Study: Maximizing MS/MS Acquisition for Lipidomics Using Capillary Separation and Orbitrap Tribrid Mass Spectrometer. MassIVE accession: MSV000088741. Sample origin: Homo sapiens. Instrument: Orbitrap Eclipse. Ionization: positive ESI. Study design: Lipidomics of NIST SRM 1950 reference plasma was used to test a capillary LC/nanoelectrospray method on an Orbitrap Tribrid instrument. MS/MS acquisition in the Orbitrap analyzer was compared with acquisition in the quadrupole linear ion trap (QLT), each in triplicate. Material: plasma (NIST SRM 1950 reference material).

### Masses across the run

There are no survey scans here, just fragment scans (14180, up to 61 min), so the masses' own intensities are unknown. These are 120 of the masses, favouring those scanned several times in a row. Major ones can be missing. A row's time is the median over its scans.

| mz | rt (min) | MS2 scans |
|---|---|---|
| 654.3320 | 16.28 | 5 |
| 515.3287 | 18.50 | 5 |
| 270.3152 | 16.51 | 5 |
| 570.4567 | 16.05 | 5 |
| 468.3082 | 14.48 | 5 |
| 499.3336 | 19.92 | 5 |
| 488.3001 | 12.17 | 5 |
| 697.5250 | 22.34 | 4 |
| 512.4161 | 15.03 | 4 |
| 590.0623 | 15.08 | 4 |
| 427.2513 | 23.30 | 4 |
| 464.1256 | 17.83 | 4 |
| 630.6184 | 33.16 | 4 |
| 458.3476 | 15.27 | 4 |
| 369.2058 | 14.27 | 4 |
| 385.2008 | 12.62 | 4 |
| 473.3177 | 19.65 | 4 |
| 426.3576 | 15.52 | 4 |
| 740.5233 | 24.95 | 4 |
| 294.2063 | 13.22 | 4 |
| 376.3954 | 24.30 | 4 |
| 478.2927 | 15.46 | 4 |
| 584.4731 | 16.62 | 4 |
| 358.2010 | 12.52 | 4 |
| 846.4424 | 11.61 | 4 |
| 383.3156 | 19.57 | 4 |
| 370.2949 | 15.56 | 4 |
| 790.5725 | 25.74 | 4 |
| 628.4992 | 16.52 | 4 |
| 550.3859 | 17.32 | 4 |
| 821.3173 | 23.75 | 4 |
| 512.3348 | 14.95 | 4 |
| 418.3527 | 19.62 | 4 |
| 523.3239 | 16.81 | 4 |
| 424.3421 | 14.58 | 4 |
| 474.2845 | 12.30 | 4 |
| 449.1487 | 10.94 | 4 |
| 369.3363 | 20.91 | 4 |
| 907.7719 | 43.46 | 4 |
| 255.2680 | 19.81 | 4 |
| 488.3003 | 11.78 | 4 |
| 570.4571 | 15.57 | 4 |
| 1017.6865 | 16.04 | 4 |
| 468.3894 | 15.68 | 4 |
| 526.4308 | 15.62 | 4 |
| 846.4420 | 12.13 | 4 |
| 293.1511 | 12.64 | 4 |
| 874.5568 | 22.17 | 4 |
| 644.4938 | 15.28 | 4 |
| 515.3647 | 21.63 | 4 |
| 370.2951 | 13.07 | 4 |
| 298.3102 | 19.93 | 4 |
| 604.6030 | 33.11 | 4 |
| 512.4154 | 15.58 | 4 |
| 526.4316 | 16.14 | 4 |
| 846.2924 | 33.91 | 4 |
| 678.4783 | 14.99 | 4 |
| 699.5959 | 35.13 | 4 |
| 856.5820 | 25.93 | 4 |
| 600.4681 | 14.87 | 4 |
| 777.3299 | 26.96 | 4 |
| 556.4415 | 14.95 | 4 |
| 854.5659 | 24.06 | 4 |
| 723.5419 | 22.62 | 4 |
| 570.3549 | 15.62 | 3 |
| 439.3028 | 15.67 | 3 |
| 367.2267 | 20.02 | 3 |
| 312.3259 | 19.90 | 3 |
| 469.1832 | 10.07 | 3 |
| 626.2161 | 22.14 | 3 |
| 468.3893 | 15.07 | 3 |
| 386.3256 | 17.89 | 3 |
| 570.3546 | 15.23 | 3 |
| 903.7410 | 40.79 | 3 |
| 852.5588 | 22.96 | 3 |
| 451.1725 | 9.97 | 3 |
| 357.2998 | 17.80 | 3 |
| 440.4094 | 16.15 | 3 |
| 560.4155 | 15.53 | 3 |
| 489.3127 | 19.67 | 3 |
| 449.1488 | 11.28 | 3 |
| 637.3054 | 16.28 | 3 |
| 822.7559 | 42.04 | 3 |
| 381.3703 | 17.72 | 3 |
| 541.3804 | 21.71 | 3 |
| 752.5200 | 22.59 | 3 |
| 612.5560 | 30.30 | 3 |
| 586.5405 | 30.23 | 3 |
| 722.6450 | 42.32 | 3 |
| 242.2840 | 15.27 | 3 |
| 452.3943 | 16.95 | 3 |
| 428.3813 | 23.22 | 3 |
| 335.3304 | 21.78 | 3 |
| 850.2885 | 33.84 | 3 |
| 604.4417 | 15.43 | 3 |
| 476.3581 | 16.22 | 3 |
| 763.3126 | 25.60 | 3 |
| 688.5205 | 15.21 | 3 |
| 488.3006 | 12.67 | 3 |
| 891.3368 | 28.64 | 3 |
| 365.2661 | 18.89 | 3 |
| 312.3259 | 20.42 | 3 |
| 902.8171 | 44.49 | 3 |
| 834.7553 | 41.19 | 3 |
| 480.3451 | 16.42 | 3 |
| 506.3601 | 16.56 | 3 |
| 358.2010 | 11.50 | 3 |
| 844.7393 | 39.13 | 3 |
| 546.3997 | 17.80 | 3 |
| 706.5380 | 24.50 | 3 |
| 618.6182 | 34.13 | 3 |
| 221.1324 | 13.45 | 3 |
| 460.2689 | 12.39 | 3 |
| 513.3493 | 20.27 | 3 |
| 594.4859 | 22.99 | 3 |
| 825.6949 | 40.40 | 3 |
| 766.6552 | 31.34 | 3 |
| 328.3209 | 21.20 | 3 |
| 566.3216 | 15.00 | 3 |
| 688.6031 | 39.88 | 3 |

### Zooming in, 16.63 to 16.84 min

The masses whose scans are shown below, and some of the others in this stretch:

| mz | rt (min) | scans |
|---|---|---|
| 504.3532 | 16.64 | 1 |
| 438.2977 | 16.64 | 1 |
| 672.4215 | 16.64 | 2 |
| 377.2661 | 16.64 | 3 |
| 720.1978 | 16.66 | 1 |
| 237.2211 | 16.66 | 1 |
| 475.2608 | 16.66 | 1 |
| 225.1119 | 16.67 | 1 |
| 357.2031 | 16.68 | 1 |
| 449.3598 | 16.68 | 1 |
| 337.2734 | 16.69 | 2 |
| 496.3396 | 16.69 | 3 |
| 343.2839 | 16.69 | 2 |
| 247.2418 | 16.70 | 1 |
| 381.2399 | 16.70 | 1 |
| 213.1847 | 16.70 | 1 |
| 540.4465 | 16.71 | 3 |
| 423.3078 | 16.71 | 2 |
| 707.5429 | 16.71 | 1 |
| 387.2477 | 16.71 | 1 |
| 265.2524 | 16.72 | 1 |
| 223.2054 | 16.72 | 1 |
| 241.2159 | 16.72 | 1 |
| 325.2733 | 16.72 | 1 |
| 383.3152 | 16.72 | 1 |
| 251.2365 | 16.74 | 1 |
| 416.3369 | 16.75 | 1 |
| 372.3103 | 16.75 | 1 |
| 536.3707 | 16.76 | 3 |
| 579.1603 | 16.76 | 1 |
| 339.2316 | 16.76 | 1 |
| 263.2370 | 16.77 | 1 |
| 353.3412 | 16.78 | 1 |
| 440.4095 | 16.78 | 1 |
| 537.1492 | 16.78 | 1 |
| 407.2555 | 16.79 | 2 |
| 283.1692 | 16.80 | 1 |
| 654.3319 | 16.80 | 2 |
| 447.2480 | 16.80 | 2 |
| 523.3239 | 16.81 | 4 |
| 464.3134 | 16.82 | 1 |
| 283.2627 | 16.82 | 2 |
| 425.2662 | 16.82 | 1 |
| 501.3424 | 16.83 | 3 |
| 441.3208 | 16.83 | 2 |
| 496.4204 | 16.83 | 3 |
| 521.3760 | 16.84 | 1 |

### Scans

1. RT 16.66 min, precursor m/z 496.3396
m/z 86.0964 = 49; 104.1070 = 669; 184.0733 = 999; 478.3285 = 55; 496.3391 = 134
lysophosphatidylcholine; LPC 16:0; C24H50NO7P; [M+H]+.
Fragment ions: 86.0964: C5H12N+; 104.1070: C5H14NO+; 184.0733: C5H15NO4P+; 478.3285: C24H49NO6P+ loss of H2O; 496.3391: C24H51NO7P+ (precursor)

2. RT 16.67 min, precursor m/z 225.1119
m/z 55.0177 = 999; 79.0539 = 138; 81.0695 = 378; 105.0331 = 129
Composition C12H17O4+; not identified further.
Fragment ions: 55.0177: C3H3O+; 79.0539: C6H7+; 81.0695: C6H9+; 105.0331: C7H5O+

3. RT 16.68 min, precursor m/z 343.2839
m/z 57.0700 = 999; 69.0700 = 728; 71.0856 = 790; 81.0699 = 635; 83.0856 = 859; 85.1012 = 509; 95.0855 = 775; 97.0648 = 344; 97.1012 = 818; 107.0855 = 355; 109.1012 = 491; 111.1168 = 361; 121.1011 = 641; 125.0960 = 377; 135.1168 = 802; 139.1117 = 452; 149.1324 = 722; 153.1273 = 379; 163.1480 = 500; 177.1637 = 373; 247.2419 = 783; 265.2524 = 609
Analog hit: Methyl 12-hydroxyoctadecanoate | CCCCCCC(O)CCCCCCCCCCC(=O)OC | [M+H]+ | delta +27.9949 | +CO. So [M+H]+ of C20H38O4.
Fragment ions: 57.0700: C4H9+; 69.0700: C5H9+; 71.0856: C5H11+; 81.0699: C6H9+; 83.0856: C6H11+; 85.1012: C6H13+; 95.0855: C7H11+; 97.0648: C6H9O+; 97.1012: C7H13+; 107.0855: C8H11+; 109.1012: C8H13+; 111.1168: C8H15+; 121.1011: C9H13+; 125.0960: C8H13O+; 135.1168: C10H15+; 139.1117: C9H15O+; 149.1324: C11H17+; 153.1273: C10H17O+; 163.1480: C12H19+; 177.1637: C13H21+; 247.2419: C18H31+; 265.2524: C18H33O+ loss of C2H6O3

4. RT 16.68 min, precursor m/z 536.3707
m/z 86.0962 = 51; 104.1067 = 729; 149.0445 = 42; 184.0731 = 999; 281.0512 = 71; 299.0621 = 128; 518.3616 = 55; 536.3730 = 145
lysophosphatidylcholine; LPC 19:1; C27H54NO7P; [M+H]+.
Fragment ions: 86.0962: C5H12N+; 104.1067: C5H14NO+; 184.0731: C5H15NO4P+; 536.3730: C27H55NO7P+ (precursor)

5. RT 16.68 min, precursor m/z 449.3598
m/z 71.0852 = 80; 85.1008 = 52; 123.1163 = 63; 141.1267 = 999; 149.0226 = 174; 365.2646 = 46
C26H50NaO4+; most likely C26H50O4 as [M+Na]+. No structure assigned. Class: Fatty Acyls. Another ion of the same compound would help confirm this.
Fragment ions: 71.0852: C5H11+; 85.1008: C6H13+; 123.1163: C9H15+; 141.1267: C9H17O+; 365.2646: C20H38NaO4+ loss of C6H12

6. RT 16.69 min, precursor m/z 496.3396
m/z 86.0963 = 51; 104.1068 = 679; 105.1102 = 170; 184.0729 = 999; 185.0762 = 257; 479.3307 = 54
Lipid: LPC 16:0 (C24H50NO7P, [M+H]+).
Fragment ions: 86.0963: C5H12N+; 104.1068: C5H14NO+; 184.0729: C5H15NO4P+

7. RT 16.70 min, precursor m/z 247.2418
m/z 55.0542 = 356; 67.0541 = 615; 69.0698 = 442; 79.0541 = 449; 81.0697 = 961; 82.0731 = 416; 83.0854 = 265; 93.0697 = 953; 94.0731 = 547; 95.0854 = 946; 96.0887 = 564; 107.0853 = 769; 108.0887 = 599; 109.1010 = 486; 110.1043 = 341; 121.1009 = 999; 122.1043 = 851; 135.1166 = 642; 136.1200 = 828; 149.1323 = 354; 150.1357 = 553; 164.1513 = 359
Composition C18H31+; not identified further. May be an in-source fragment.
Fragment ions: 55.0542: C4H7+; 67.0541: C5H7+; 69.0698: C5H9+; 79.0541: C6H7+; 81.0697: C6H9+; 83.0854: C6H11+; 93.0697: C7H9+; 95.0854: C7H11+; 107.0853: C8H11+; 109.1010: C8H13+; 121.1009: C9H13+; 135.1166: C10H15+; 149.1323: C11H17+ loss of C7H14

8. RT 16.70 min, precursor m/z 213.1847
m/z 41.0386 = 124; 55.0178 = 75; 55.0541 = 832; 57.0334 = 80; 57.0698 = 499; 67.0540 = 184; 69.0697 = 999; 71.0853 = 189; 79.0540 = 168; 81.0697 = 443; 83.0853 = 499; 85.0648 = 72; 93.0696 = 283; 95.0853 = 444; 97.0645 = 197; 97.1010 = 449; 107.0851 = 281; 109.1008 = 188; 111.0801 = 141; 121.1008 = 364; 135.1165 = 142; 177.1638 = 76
Level 3: related to FA 14:1, with -CH2 (-14.0157 Da). Ion C13H25O2+, neutral C13H24O2. Suggests one CH2 fewer (demethylated form or lower homolog).
Fragment ions: 41.0386: C3H5+; 55.0541: C4H7+; 57.0334: C3H5O+; 57.0698: C4H9+; 67.0540: C5H7+; 69.0697: C5H9+; 71.0853: C5H11+; 79.0540: C6H7+; 81.0697: C6H9+; 83.0853: C6H11+; 85.0648: C5H9O+; 93.0696: C7H9+; 95.0853: C7H11+; 97.0645: C6H9O+; 97.1010: C7H13+; 107.0851: C8H11+; 109.1008: C8H13+; 111.0801: C7H11O+; 135.1165: C10H15+; 177.1638: C13H21+ loss of 2 H2O

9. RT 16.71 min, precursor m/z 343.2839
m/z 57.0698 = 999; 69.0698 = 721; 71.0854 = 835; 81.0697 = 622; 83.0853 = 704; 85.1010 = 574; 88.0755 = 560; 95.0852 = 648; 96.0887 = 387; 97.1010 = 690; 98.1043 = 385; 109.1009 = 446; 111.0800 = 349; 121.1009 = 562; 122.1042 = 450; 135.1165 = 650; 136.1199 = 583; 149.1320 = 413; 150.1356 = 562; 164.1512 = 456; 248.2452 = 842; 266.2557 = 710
C20H39O4+; most likely C20H38O4 as [M+H]+. No structure assigned.
Fragment ions: 57.0698: C4H9+; 69.0698: C5H9+; 71.0854: C5H11+; 81.0697: C6H9+; 83.0853: C6H11+; 85.1010: C6H13+; 95.0852: C7H11+; 97.1010: C7H13+; 109.1009: C8H13+; 111.0800: C7H11O+; 121.1009: C9H13+; 135.1165: C10H15+; 149.1320: C11H17+

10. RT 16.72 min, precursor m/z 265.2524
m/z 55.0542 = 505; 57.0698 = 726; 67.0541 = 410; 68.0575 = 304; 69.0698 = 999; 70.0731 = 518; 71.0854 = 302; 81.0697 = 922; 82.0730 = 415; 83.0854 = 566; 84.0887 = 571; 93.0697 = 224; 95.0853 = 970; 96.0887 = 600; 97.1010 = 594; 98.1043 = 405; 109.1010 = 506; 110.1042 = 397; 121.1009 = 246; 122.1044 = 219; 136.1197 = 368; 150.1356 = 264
Composition C18H33O+; not identified further. May be an in-source fragment.
Fragment ions: 55.0542: C4H7+; 57.0698: C4H9+; 67.0541: C5H7+; 69.0698: C5H9+; 71.0854: C5H11+; 81.0697: C6H9+; 83.0854: C6H11+; 93.0697: C7H9+; 95.0853: C7H11+; 97.1010: C7H13+; 109.1010: C8H13+; 121.1009: C9H13+

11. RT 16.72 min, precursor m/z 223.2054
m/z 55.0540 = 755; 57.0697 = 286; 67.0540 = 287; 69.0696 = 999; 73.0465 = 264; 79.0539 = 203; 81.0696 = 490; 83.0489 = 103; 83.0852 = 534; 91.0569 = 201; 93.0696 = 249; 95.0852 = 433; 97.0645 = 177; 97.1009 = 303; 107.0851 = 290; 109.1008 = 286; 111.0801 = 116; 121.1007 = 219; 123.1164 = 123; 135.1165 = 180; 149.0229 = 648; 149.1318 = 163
Composition C15H27O+; not identified further.
Fragment ions: 55.0540: C4H7+; 57.0697: C4H9+; 67.0540: C5H7+; 69.0696: C5H9+; 79.0539: C6H7+; 81.0696: C6H9+; 83.0489: C5H7O+; 83.0852: C6H11+; 93.0696: C7H9+; 95.0852: C7H11+; 97.0645: C6H9O+; 97.1009: C7H13+; 107.0851: C8H11+; 109.1008: C8H13+; 111.0801: C7H11O+; 121.1007: C9H13+; 123.1164: C9H15+; 135.1165: C10H15+ loss of C5H12O; 149.1318: C11H17+ loss of C4H10O

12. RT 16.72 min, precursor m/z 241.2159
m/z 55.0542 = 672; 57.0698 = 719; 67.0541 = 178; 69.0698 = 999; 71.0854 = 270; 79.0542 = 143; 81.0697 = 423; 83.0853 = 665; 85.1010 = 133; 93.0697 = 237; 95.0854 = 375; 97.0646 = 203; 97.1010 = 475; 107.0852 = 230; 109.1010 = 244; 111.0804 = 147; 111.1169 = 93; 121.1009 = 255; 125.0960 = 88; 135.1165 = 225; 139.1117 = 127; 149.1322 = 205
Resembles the [M+H]+ spectrum of FA 14:1 (m/z 227.2006); the precursor differs by +CH2. Ion C15H29O2+, neutral C15H28O2. Most simply one more CH2 (methylated form or homolog), position undetermined.
Fragment ions: 55.0542: C4H7+; 57.0698: C4H9+; 67.0541: C5H7+; 69.0698: C5H9+; 71.0854: C5H11+; 79.0542: C6H7+; 81.0697: C6H9+; 83.0853: C6H11+; 85.1010: C6H13+; 93.0697: C7H9+; 95.0854: C7H11+; 97.0646: C6H9O+; 97.1010: C7H13+; 107.0852: C8H11+; 109.1010: C8H13+; 111.0804: C7H11O+; 111.1169: C8H15+; 121.1009: C9H13+; 125.0960: C8H13O+; 139.1117: C9H15O+

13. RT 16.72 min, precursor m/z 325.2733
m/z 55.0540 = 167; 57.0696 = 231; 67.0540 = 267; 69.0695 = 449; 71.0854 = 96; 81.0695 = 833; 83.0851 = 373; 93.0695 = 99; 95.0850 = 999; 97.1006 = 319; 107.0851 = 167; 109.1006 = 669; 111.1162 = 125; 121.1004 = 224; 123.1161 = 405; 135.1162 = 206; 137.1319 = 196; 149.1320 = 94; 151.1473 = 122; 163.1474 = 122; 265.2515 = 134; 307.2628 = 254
Comes out with scan 3, and together they fit one molecule, C20H38O4, as [M+H]+ there and [M+H-H2O]+ here. The ion is then C20H37O3+.
Fragment ions: 55.0540: C4H7+; 57.0696: C4H9+; 67.0540: C5H7+; 69.0695: C5H9+; 71.0854: C5H11+; 81.0695: C6H9+; 83.0851: C6H11+; 93.0695: C7H9+; 95.0850: C7H11+; 97.1006: C7H13+; 107.0851: C8H11+; 109.1006: C8H13+; 111.1162: C8H15+; 121.1004: C9H13+; 123.1161: C9H15+; 135.1162: C10H15+; 137.1319: C10H17+; 149.1320: C11H17+; 151.1473: C11H19+; 163.1474: C12H19+; 265.2515: C18H33O+ loss of C2H4O2; 307.2628: C20H35O2+ loss of H2O

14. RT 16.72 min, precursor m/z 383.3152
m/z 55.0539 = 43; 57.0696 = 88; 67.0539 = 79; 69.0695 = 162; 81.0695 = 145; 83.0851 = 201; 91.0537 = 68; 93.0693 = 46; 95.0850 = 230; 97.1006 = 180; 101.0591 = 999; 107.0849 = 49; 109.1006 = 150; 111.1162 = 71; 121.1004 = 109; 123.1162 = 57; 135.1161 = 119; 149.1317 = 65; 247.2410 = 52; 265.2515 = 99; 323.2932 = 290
Composition C23H43O4+; not identified further. Class: Fatty Acyls.
Fragment ions: 55.0539: C4H7+; 57.0696: C4H9+; 67.0539: C5H7+; 69.0695: C5H9+; 81.0695: C6H9+; 83.0851: C6H11+; 91.0537: C7H7+; 93.0693: C7H9+; 95.0850: C7H11+; 97.1006: C7H13+; 101.0591: C5H9O2+; 107.0849: C8H11+; 109.1006: C8H13+; 111.1162: C8H15+; 121.1004: C9H13+; 123.1162: C9H15+; 135.1161: C10H15+; 149.1317: C11H17+; 247.2410: C18H31+; 265.2515: C18H33O+; 323.2932: C21H39O2+ loss of C2H4O2

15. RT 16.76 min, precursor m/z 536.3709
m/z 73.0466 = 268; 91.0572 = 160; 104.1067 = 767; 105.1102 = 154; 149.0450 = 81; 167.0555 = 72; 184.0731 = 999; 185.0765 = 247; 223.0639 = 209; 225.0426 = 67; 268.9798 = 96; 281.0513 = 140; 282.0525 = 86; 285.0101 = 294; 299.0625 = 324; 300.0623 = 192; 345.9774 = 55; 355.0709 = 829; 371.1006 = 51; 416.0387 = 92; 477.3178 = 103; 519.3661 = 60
Level 3: LPC 19:1 | C27H54NO7P | [M+H]+. Double-bond position and branching are not determined.
Fragment ions: 104.1067: C5H14NO+; 184.0731: C5H15NO4P+

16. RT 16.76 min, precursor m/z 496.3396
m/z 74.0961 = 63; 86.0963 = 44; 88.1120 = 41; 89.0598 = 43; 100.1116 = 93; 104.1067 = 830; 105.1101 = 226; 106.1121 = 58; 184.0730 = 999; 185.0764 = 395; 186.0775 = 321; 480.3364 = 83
[M+H]+ of LPC 16:0, C24H50NO7P (rule-based lipid annotation). The spectrum gives chain length, not branching or attachment site.
Fragment ions: 74.0961: C4H12N+; 86.0963: C5H12N+; 88.1120: C5H14N+; 100.1116: C6H14N+; 104.1067: C5H14NO+; 184.0730: C5H15NO4P+

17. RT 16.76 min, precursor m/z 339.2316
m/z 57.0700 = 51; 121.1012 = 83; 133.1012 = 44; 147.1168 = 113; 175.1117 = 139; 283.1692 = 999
Composition C23H31O2+; not identified further.
Fragment ions: 57.0700: C4H9+; 121.1012: C9H13+; 133.1012: C10H13+; 147.1168: C11H15+; 175.1117: C12H15O+; 283.1692: C19H23O2+ loss of C4H8

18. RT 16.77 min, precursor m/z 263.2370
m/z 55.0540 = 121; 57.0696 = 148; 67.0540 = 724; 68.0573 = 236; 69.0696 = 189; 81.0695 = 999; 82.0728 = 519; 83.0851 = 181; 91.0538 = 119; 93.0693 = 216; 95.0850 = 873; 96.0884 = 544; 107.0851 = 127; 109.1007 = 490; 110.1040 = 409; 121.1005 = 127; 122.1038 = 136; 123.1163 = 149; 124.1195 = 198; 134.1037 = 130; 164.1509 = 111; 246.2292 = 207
Composition C18H31O+; not identified further.
Fragment ions: 55.0540: C4H7+; 57.0696: C4H9+; 67.0540: C5H7+; 69.0696: C5H9+; 81.0695: C6H9+; 83.0851: C6H11+; 91.0538: C7H7+; 93.0693: C7H9+; 95.0850: C7H11+; 107.0851: C8H11+; 109.1007: C8H13+; 121.1005: C9H13+; 123.1163: C9H15+

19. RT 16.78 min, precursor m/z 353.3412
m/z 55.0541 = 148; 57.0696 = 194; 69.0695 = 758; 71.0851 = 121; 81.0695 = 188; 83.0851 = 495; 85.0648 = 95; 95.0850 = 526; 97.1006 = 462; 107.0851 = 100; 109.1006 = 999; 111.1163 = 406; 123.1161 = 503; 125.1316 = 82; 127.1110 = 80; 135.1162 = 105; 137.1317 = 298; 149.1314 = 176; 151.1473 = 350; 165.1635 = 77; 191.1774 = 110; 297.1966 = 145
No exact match. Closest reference: FA 22:1 ([M+H]+ 339.3258), shifted by +14.0157 (+CH2). That gives C23H44O2 ([M+H]+). Reads as one more CH2 (methylated form or homolog). The link is tentative.
Fragment ions: 55.0541: C4H7+; 57.0696: C4H9+; 69.0695: C5H9+; 71.0851: C5H11+; 81.0695: C6H9+; 83.0851: C6H11+; 85.0648: C5H9O+; 95.0850: C7H11+; 97.1006: C7H13+; 107.0851: C8H11+; 109.1006: C8H13+; 111.1163: C8H15+; 123.1161: C9H15+; 125.1316: C9H17+; 127.1110: C8H15O+; 135.1162: C10H15+; 137.1317: C10H17+; 149.1314: C11H17+; 151.1473: C11H19+; 165.1635: C12H21+

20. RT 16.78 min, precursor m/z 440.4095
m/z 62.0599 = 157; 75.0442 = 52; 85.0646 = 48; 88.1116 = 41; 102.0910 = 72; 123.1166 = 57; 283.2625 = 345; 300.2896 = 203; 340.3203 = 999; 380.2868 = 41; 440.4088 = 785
C27H54NO3+; most likely C27H53NO3 as [M+H]+. No structure assigned. Class: Fatty Acyls.
Fragment ions: 62.0599: C2H8NO+; 75.0442: C3H7O2+; 85.0646: C5H9O+; 88.1116: C5H14N+; 102.0910: C5H12NO+; 123.1166: C9H15+; 283.2625: C18H35O2+; 300.2896: C18H38NO2+; 340.3203: C21H42NO2+; 440.4088: C27H54NO3+ (precursor)
Candidates for C27H53NO3 [M+H]+, with the chance of each: CCCCCCCCCCCCCCCC(=O)OCCN1C(C)(C)CC(O)CC1(C)C (in silico), p=0.20; not listed, p=0.80

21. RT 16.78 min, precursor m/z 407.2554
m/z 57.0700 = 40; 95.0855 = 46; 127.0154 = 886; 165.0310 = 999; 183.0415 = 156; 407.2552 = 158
Composition C20H40O6P+; not identified further. Another ion of the same compound would help confirm this.
Fragment ions: 57.0700: C4H9+; 95.0855: C7H11+; 127.0154: C2H8O4P+; 165.0310: C5H10O4P+; 183.0415: C5H12O5P+; 407.2552: C20H40O6P+ (precursor)

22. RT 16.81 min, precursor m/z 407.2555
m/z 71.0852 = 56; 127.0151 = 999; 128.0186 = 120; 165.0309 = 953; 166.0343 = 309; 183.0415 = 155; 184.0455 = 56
Composition C20H40O6P+; not identified further. Another ion of the same compound would help confirm this.
Fragment ions: 71.0852: C5H11+; 127.0151: C2H8O4P+; 165.0309: C5H10O4P+; 183.0415: C5H12O5P+

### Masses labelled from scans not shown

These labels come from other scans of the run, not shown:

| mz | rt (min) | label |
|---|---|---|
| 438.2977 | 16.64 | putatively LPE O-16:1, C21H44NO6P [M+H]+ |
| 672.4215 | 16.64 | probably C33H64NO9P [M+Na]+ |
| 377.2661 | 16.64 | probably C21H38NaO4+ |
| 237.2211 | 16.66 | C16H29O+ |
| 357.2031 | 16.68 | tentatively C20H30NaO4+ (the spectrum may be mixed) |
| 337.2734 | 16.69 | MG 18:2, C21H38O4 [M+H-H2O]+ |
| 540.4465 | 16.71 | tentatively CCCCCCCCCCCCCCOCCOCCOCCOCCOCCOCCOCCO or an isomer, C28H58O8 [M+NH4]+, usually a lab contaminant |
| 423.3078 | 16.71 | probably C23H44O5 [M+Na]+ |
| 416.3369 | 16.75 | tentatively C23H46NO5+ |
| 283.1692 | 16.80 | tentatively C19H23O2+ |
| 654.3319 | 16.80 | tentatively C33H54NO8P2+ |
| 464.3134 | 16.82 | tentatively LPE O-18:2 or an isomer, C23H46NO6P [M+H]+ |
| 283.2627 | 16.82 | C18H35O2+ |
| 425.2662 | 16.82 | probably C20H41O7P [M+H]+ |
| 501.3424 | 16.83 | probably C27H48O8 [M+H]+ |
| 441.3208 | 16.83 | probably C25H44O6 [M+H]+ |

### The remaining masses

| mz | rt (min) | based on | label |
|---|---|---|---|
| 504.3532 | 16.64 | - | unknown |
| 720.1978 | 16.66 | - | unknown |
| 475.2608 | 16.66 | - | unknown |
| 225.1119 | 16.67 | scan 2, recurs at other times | C12H17O4+ (perhaps background, or a peak's tail) |
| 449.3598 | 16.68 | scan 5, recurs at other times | probably C26H50O4 [M+Na]+ (perhaps background, or a peak's tail) |
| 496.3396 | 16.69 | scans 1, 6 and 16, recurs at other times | LPC 16:0, C24H50NO7P [M+H]+ (perhaps background, or a peak's tail) |
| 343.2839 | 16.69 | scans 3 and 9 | probably C20H38O4 [M+H]+ |
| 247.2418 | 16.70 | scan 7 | C18H31+ |
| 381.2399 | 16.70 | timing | probably [M+K]+ of the molecule that gives 343.2839 (C20H38O4) |
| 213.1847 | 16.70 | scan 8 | C13H25O2+ |
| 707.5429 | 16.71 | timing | probably [2M+Na]+ of the molecule that gives 343.2839 (C20H38O4) |
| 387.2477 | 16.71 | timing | probably [M+2Na-H]+ of the molecule that gives 343.2839 (C20H38O4) |
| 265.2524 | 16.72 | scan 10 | C18H33O+ |
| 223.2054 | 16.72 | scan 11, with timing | probably [M+H-H2O]+ of the molecule that gives 241.2159 (C15H28O2) |
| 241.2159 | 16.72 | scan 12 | probably C15H28O2 [M+H]+ |
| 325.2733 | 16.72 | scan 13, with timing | probably [M+H-H2O]+ of the molecule that gives 343.2839 (C20H38O4) |
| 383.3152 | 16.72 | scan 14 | C23H43O4+ |
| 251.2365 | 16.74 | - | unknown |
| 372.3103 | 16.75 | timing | probably [M+NH4]+ of the molecule that gives 337.2734 (MG 18:2) |
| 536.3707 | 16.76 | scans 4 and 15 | LPC 19:1, C27H54NO7P [M+H]+ |
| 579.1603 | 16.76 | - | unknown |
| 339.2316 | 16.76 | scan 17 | C23H31O2+ |
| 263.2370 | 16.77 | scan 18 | C18H31O+ |
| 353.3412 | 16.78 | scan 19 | probably C23H44O2 [M+H]+ |
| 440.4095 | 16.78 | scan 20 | probably C27H53NO3 [M+H]+ |
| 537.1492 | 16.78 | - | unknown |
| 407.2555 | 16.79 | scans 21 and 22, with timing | probably [M+H-H2O]+ of the molecule that gives 425.2662 (C20H41O7P) |
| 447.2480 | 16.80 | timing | probably [M+Na]+ of the molecule that gives 425.2662 (C20H41O7P) |
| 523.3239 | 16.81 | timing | probably [M+Na]+ of the molecule that gives 501.3424 (C27H48O8) |
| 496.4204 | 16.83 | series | likely a PEG-type polymer or detergent, in a series with steps of C2H4O |
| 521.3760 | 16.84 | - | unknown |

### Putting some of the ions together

- At 16.69 min, 2 masses probably come from one molecule, MG 18:2 (C21H38O4): 337.2734 [M+H-H2O]+ and 372.3103 [M+NH4]+.
- At 16.69 min, 5 masses probably come from one molecule, C20H38O4: 343.2839 [M+H]+, 381.2399 [M+K]+, 325.2733 [M+H-H2O]+, 387.2477 [M+2Na-H]+ and 707.5429 [2M+Na]+.
- At 16.72 min, 2 masses probably come from one molecule, C15H28O2: 241.2159 [M+H]+ and 223.2054 [M+H-H2O]+.
- At 16.82 min, 3 masses probably come from one molecule, C20H41O7P: 425.2662 [M+H]+, 447.2480 [M+Na]+ and 407.2555 [M+H-H2O]+.
- At 16.83 min, 2 masses probably come from one molecule, C27H48O8: 501.3424 [M+H]+ and 523.3239 [M+Na]+.